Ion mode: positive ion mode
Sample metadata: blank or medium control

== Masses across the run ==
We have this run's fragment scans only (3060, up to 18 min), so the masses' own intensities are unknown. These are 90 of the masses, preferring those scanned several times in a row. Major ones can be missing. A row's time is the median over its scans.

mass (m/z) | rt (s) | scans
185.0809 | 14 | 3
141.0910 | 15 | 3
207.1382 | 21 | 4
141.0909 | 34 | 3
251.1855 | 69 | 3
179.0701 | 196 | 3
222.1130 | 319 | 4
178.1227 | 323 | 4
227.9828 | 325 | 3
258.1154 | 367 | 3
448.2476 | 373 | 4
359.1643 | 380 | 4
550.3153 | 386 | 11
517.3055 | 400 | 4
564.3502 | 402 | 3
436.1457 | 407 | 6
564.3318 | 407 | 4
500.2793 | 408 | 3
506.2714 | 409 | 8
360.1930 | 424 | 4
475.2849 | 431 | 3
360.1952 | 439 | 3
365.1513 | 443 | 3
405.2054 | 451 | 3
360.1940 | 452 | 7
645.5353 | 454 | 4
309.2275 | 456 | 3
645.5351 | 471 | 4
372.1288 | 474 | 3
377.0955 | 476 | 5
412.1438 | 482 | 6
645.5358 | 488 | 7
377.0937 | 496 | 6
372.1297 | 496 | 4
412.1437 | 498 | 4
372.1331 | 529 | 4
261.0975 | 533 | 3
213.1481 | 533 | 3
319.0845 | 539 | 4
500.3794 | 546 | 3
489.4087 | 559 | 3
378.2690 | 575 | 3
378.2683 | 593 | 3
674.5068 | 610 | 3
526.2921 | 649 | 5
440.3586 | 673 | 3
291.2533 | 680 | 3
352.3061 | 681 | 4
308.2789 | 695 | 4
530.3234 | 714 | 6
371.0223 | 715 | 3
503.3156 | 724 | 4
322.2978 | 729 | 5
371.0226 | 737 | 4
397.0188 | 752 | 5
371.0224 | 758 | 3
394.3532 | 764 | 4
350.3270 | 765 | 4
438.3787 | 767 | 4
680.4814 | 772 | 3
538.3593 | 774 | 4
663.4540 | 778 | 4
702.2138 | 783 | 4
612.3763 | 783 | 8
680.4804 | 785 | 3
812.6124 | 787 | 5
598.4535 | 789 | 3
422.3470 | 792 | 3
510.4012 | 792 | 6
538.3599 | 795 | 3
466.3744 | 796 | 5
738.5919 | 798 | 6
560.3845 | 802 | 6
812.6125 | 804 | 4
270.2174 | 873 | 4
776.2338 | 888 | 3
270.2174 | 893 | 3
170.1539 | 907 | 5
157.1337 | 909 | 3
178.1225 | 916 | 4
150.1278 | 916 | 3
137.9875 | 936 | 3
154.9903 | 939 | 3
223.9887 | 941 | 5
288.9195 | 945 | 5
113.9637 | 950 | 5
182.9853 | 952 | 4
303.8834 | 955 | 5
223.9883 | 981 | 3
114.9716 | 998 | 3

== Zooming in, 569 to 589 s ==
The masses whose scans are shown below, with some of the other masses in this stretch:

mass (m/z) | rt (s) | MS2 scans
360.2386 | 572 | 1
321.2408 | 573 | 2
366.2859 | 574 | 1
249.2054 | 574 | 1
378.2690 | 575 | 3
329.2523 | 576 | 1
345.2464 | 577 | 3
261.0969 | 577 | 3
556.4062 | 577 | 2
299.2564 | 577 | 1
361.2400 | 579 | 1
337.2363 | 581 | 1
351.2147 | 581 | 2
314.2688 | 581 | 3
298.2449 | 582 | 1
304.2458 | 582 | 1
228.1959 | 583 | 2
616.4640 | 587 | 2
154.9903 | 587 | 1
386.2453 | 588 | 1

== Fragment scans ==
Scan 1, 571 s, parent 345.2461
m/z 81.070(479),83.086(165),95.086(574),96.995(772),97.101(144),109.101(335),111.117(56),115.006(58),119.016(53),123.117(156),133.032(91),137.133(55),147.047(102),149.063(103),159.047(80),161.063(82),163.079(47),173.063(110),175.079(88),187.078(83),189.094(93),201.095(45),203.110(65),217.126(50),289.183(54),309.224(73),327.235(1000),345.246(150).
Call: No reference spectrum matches. Candidate ion formulas, none certain: C19H37O3S+, score 0.55. Under C19H37O3S+: assigned ions: 327.235 C19H35O2S+, 309.224 C19H33OS+, 289.183 C15H29O3S+, 217.126 C11H21O2S+, 203.110 C10H19O2S+, 201.095 C10H17O2S+, 189.094 C9H17O2S+, 187.078 C9H15O2S+, 175.079 C8H15O2S+, 173.063 C8H13O2S+, 163.079 C7H15O2S+, 161.063 C7H13O2S+, 159.047 C7H11O2S+, 149.063 C6H13O2S+, 147.047 C6H11O2S+, 137.133 C10H17+, 133.032 C5H9O2S+, 123.117 C9H15+, 119.016 C4H7O2S+, 111.117 C8H15+, 109.101 C8H13+, 97.101 C7H13+, 96.995 CH5O3S+, 95.086 C7H11+, 83.086 C6H11+, 81.070 C6H9+. Losses from the precursor: H2O to 327.235.

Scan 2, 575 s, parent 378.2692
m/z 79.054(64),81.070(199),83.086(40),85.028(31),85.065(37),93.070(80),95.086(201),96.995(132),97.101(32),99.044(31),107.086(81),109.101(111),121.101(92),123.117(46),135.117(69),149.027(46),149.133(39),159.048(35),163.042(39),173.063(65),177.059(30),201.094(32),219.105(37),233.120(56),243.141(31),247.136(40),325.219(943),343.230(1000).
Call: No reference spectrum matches. Candidate ion formulas, none certain: C19H40NO4S+, score 0.12. Losses from the precursor: H2O + NH3 to 343.230. By mass alone: 135.117 C10H15+, 121.101 C9H13+, 109.101 C8H13+, 107.086 C8H11+, 95.086 C7H11+, 93.070 C7H9+, 81.070 C6H9+, 79.054 C6H7+.

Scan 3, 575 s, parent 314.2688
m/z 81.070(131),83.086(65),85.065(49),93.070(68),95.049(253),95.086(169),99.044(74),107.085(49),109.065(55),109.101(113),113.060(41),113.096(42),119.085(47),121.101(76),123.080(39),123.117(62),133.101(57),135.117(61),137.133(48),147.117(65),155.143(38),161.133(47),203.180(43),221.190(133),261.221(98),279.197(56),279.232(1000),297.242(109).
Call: C18H36NO3+; most likely C18H32O3 as [M+NH4]+. No structure assigned. (p = 0.98).
Annotated peaks:
- m/z 81.070 C6H9+
- m/z 83.086 C6H11+
- m/z 85.065 C5H9O+
- m/z 93.070 C7H9+
- m/z 95.049 C6H7O+
- m/z 95.086 C7H11+
- m/z 99.044 C5H7O2+
- m/z 107.085 C8H11+
- m/z 109.065 C7H9O+
- m/z 109.101 C8H13+
- m/z 113.060 C6H9O2+
- m/z 113.096 C7H13O+
- m/z 119.085 C9H11+
- m/z 121.101 C9H13+
- m/z 123.117 C9H15+
- m/z 133.101 C10H13+
- m/z 135.117 C10H15+
- m/z 137.133 C10H17+
- m/z 147.117 C11H15+
- m/z 161.133 C12H17+
- m/z 203.180 C15H23+
- m/z 221.190 C15H25O+
- m/z 261.221 C18H29O+ loss of 2 H2O + NH3
- m/z 279.232 C18H31O2+ loss of H2O + NH3
- m/z 297.242 C18H33O3+ loss of NH3
Candidates for C18H32O3 [M+NH4]+, with the chance of each:
- CCCCCCCCCCC(=O)CCC(=O)CCC(C)=O (in silico) 0.04
- octadecane-3,6,9-trione, CCCCCCCCCC(=O)CCC(=O)CCC(=O)CC 0.03
- 15,15-dimethylhexadecane-2,5,13-trione, CC(=O)CCC(=O)CCCCCCCC(=O)CC(C)(C)C 0.03
- other 0.90

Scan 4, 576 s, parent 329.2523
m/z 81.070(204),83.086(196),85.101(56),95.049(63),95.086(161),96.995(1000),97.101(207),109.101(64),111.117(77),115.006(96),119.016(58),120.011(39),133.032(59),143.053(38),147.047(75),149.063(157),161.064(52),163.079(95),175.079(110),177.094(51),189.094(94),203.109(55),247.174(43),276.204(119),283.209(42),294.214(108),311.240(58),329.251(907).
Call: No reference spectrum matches. No formula scored well. Losses from the precursor: H2O + NH3 to 294.214. By mass alone: 111.117 C8H15+, 109.101 C8H13+, 97.101 C7H13+, 95.086 C7H11+, 85.101 C6H13+, 83.086 C6H11+, 81.070 C6H9+.

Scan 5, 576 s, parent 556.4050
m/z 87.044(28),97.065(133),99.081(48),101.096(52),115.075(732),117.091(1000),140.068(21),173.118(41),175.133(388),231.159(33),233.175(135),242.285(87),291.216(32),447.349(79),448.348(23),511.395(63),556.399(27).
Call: C27H58NO10+; most likely C27H54O10 as [M+NH4]+. No structure assigned. (p = 0.95).
Annotated peaks:
- m/z 97.065 C6H9O+
- m/z 99.081 C6H11O+
- m/z 101.096 C6H13O+
- m/z 115.075 C6H11O2+
- m/z 117.091 C6H13O2+
- m/z 173.118 C9H17O3+
- m/z 175.133 C9H19O3+
- m/z 233.175 C12H25O4+
- m/z 242.285 C16H36N+

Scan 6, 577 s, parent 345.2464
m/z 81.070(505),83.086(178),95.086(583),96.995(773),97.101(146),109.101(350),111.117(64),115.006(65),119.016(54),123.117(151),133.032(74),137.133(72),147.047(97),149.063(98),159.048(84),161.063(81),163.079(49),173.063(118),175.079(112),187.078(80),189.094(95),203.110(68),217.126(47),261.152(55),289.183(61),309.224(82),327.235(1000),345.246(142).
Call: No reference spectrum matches. Candidate ion formulas, none certain: C19H37O3S+, score 0.60. Under C19H37O3S+: fragments: 327.235 C19H35O2S+, 309.224 C19H33OS+, 289.183 C15H29O3S+, 261.152 C13H25O3S+, 217.126 C11H21O2S+, 203.110 C10H19O2S+, 189.094 C9H17O2S+, 187.078 C9H15O2S+, 175.079 C8H15O2S+, 173.063 C8H13O2S+, 163.079 C7H15O2S+, 161.063 C7H13O2S+, 159.048 C7H11O2S+, 149.063 C6H13O2S+, 147.047 C6H11O2S+, 137.133 C10H17+, 133.032 C5H9O2S+, 123.117 C9H15+, 119.016 C4H7O2S+, 111.117 C8H15+, 109.101 C8H13+, 97.101 C7H13+, 96.995 CH5O3S+, 95.086 C7H11+, 83.086 C6H11+, 81.070 C6H9+. Losses from the precursor: H2O to 327.235.

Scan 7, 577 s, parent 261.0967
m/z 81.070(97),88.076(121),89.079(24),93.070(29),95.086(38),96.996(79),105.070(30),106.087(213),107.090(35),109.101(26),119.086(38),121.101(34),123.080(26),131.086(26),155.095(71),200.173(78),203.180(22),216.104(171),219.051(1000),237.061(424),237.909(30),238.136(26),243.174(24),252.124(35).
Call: Tentative composition C11H17O7+. This spectrum alone may not be enough to confirm it. (p = 0.55).
Annotated peaks:
- m/z 81.070 C6H9+
- m/z 219.051 C8H11O7+ loss of C3H6

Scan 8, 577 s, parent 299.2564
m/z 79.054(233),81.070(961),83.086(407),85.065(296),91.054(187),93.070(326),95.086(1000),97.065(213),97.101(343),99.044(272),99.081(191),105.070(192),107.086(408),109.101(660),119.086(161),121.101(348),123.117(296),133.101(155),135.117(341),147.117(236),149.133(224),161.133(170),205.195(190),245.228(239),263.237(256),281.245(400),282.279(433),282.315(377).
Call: Tentative composition C18H35O3+. (p = 0.86).
Annotated peaks:
- m/z 79.054 C6H7+
- m/z 81.070 C6H9+
- m/z 83.086 C6H11+
- m/z 85.065 C5H9O+
- m/z 91.054 C7H7+
- m/z 93.070 C7H9+
- m/z 95.086 C7H11+
- m/z 97.065 C6H9O+
- m/z 97.101 C7H13+
- m/z 99.044 C5H7O2+
- m/z 99.081 C6H11O+
- m/z 105.070 C8H9+
- m/z 107.086 C8H11+
- m/z 109.101 C8H13+
- m/z 119.086 C9H11+
- m/z 121.101 C9H13+
- m/z 123.117 C9H15+
- m/z 133.101 C10H13+
- m/z 135.117 C10H15+
- m/z 147.117 C11H15+
- m/z 149.133 C11H17+
- m/z 161.133 C12H17+
- m/z 205.195 C15H25+
- m/z 245.228 C18H29+ loss of 3 H2O
- m/z 263.237 C18H31O+ loss of 2 H2O
- m/z 281.245 C18H33O2+ loss of H2O
Candidates for C18H34O3 [M+H]+, with the chance of each:
- FA 18:1+1O, CCCCCCCCC1OC1CCCCCCCC(=O)O 0.17
- other 0.83

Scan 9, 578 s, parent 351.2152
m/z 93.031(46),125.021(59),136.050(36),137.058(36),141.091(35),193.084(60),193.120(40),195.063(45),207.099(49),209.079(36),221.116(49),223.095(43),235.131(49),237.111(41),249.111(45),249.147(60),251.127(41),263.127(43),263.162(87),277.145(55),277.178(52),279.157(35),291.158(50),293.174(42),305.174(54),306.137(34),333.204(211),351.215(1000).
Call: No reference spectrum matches. Candidate ion formulas, none certain: C18H32NaO5+, score 0.34. Losses from the precursor: H2O to 333.204, C2H6O to 305.174.

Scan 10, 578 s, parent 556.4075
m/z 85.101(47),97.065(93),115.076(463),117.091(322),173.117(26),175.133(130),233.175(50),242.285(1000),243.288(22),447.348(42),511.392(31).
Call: The ion is C27H58NO10+. A better scan would help confirm this. (p = 0.97).
Annotated peaks:
- m/z 85.101 C6H13+
- m/z 97.065 C6H9O+
- m/z 115.076 C6H11O2+
- m/z 117.091 C6H13O2+
- m/z 175.133 C9H19O3+
- m/z 233.175 C12H25O4+
- m/z 242.285 C16H36N+

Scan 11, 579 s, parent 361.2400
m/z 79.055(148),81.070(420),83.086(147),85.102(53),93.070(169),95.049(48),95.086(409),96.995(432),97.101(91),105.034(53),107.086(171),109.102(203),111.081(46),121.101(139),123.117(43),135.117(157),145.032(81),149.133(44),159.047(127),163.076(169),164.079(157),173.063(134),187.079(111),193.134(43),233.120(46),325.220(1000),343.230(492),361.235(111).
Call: Tentative composition C22H33O4+.

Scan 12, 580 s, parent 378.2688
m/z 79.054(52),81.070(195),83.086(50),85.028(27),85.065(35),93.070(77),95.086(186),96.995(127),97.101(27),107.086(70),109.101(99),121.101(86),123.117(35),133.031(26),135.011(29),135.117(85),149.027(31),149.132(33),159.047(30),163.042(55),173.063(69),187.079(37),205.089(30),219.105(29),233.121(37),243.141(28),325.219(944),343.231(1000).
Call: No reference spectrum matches. Candidate ion formulas, none certain: C19H40NO4S+, score 0.16. Losses from the precursor: H2O + NH3 to 343.231. By mass alone: 135.117 C10H15+, 121.101 C9H13+, 109.101 C8H13+, 107.086 C8H11+, 95.086 C7H11+, 93.070 C7H9+, 81.070 C6H9+, 79.054 C6H7+.

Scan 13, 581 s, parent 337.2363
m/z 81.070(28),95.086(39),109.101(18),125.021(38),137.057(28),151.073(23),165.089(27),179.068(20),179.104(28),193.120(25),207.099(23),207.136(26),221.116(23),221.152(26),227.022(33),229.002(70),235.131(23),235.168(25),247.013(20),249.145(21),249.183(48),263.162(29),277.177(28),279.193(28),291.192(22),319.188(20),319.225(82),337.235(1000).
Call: C18H34NaO4+; most likely C18H34O4 as [M+Na]+. No structure assigned. Another ion of the same compound would help confirm this. (p = 0.78).
Annotated peaks:
- m/z 81.070 C6H9+
- m/z 95.086 C7H11+
- m/z 109.101 C8H13+
- m/z 125.021 C4H6NaO3+
- m/z 137.057 C6H10NaO2+
- m/z 151.073 C7H12NaO2+
- m/z 165.089 C8H14NaO2+
- m/z 179.068 C8H12NaO3+
- m/z 179.104 C9H16NaO2+
- m/z 193.120 C10H18NaO2+
- m/z 207.099 C10H16NaO3+
- m/z 207.136 C11H20NaO2+
- m/z 221.116 C11H18NaO3+
- m/z 221.152 C12H22NaO2+
- m/z 235.131 C12H20NaO3+
- m/z 249.145 C13H22NaO3+ loss of C5H12O
- m/z 249.183 C14H26NaO2+ loss of C4H8O2
- m/z 263.162 C14H24NaO3+ loss of C4H10O
- m/z 277.177 C15H26NaO3+ loss of C3H8O
- m/z 291.192 C16H28NaO3+ loss of C2H6O
- m/z 319.225 C18H32NaO3+ loss of H2O
- m/z 337.235 C18H34NaO4+ (precursor)

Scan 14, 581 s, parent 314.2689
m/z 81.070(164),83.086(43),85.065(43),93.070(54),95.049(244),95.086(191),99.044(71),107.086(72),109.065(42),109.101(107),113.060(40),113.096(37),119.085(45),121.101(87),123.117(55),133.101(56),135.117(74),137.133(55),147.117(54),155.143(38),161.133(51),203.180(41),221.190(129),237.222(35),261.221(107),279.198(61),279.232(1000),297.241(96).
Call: C18H36NO3+; most likely C18H32O3 as [M+NH4]+. No structure assigned. (p = 0.98).
Annotated peaks:
- m/z 81.070 C6H9+
- m/z 83.086 C6H11+
- m/z 85.065 C5H9O+
- m/z 93.070 C7H9+
- m/z 95.049 C6H7O+
- m/z 95.086 C7H11+
- m/z 99.044 C5H7O2+
- m/z 107.086 C8H11+
- m/z 109.065 C7H9O+
- m/z 109.101 C8H13+
- m/z 119.085 C9H11+
- m/z 121.101 C9H13+
- m/z 123.117 C9H15+
- m/z 133.101 C10H13+
- m/z 135.117 C10H15+
- m/z 137.133 C10H17+
- m/z 147.117 C11H15+
- m/z 161.133 C12H17+
- m/z 203.180 C15H23+
- m/z 221.190 C15H25O+
- m/z 261.221 C18H29O+ loss of 2 H2O + NH3
- m/z 279.232 C18H31O2+ loss of H2O + NH3
- m/z 297.241 C18H33O3+ loss of NH3
Candidates for C18H32O3 [M+NH4]+, with the chance of each:
- CCCCCCCCCCC(=O)CCC(=O)CCC(C)=O (in silico) 0.04
- octadecane-3,6,9-trione, CCCCCCCCCC(=O)CCC(=O)CCC(=O)CC 0.03
- 15,15-dimethylhexadecane-2,5,13-trione, CC(=O)CCC(=O)CCCCCCCC(=O)CC(C)(C)C 0.03
- other 0.90

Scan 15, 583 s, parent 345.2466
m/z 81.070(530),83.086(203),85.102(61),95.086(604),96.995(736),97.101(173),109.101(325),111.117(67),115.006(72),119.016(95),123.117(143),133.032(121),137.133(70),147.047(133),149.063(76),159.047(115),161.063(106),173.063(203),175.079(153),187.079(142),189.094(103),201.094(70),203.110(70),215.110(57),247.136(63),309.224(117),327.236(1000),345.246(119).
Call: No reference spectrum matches. Candidate ion formulas, none certain: C19H37O3S+, score 0.48. Losses from the precursor: H2O to 327.236, 2 H2O to 309.224. By mass alone: 137.133 C10H17+, 123.117 C9H15+, 111.117 C8H15+, 109.101 C8H13+, 97.101 C7H13+, 95.086 C7H11+, 85.102 C6H13+, 83.086 C6H11+, 81.070 C6H9+.

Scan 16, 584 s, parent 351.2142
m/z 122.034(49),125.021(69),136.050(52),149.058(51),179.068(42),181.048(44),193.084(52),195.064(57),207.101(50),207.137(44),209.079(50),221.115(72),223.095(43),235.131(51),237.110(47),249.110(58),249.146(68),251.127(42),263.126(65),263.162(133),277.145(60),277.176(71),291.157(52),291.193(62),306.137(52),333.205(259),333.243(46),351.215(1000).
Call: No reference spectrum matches. Candidate ion formulas, none certain: C18H32NaO5+, score 0.44. Losses from the precursor: H2O to 333.205, C2H4O2 to 291.193.

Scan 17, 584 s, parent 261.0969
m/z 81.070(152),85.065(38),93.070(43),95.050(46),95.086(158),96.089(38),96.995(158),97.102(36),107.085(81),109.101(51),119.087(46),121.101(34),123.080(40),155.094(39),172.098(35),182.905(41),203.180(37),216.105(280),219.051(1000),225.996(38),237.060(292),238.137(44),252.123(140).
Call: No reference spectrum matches. Candidate ion formulas, none certain: C11H17O7+, score 0.16. Losses from the precursor: C3H6 to 219.051. By mass alone: 109.101 C8H13+, 95.086 C7H11+, 81.070 C6H9+.

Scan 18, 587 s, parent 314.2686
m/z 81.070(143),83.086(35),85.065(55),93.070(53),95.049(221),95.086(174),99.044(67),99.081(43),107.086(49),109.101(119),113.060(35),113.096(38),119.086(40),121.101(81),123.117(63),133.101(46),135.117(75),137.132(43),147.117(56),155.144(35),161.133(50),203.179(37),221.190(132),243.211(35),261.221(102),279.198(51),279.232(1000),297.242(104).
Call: C18H36NO3+; most likely C18H32O3 as [M+NH4]+. No structure assigned. (p = 0.98).
Annotated peaks:
- m/z 81.070 C6H9+
- m/z 85.065 C5H9O+
- m/z 93.070 C7H9+
- m/z 95.049 C6H7O+
- m/z 95.086 C7H11+
- m/z 99.044 C5H7O2+
- m/z 99.081 C6H11O+
- m/z 107.086 C8H11+
- m/z 109.101 C8H13+
- m/z 121.101 C9H13+
- m/z 123.117 C9H15+
- m/z 133.101 C10H13+
- m/z 135.117 C10H15+
- m/z 137.132 C10H17+
- m/z 147.117 C11H15+
- m/z 161.133 C12H17+
- m/z 221.190 C15H25O+
- m/z 261.221 C18H29O+ loss of 2 H2O + NH3
- m/z 279.232 C18H31O2+ loss of H2O + NH3
- m/z 297.242 C18H33O3+ loss of NH3
Candidates for C18H32O3 [M+NH4]+, with the chance of each:
- CCCCCCCCCCC(=O)CCC(=O)CCC(C)=O (in silico) 0.04
- octadecane-3,6,9-trione, CCCCCCCCCC(=O)CCC(=O)CCC(=O)CC 0.03
- 15,15-dimethylhexadecane-2,5,13-trione, CC(=O)CCC(=O)CCCCCCCC(=O)CC(C)(C)C 0.03
- other 0.90

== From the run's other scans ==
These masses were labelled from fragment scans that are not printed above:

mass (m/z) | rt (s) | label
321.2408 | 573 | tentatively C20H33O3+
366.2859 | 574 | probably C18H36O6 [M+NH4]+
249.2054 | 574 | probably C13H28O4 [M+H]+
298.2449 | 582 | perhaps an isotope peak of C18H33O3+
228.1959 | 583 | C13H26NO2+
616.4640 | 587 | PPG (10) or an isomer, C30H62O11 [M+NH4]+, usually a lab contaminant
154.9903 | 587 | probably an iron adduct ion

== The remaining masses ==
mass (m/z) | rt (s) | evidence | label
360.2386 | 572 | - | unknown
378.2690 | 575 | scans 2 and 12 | unknown
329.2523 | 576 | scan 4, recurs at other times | unknown (perhaps background, or a peak's tail)
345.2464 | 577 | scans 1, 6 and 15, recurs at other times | unknown (perhaps background, or a peak's tail)
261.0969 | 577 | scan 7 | tentatively C11H17O7+
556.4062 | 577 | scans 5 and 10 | probably C27H54O10 [M+NH4]+
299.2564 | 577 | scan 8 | tentatively C18H35O3+
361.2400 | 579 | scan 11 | tentatively C22H33O4+
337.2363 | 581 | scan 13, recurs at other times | probably C18H34O4 [M+Na]+ (perhaps background, or a peak's tail)
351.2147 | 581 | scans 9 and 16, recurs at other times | unknown (perhaps background, or a peak's tail)
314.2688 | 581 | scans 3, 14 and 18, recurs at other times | probably C18H32O3 [M+NH4]+ (perhaps background, or a peak's tail)
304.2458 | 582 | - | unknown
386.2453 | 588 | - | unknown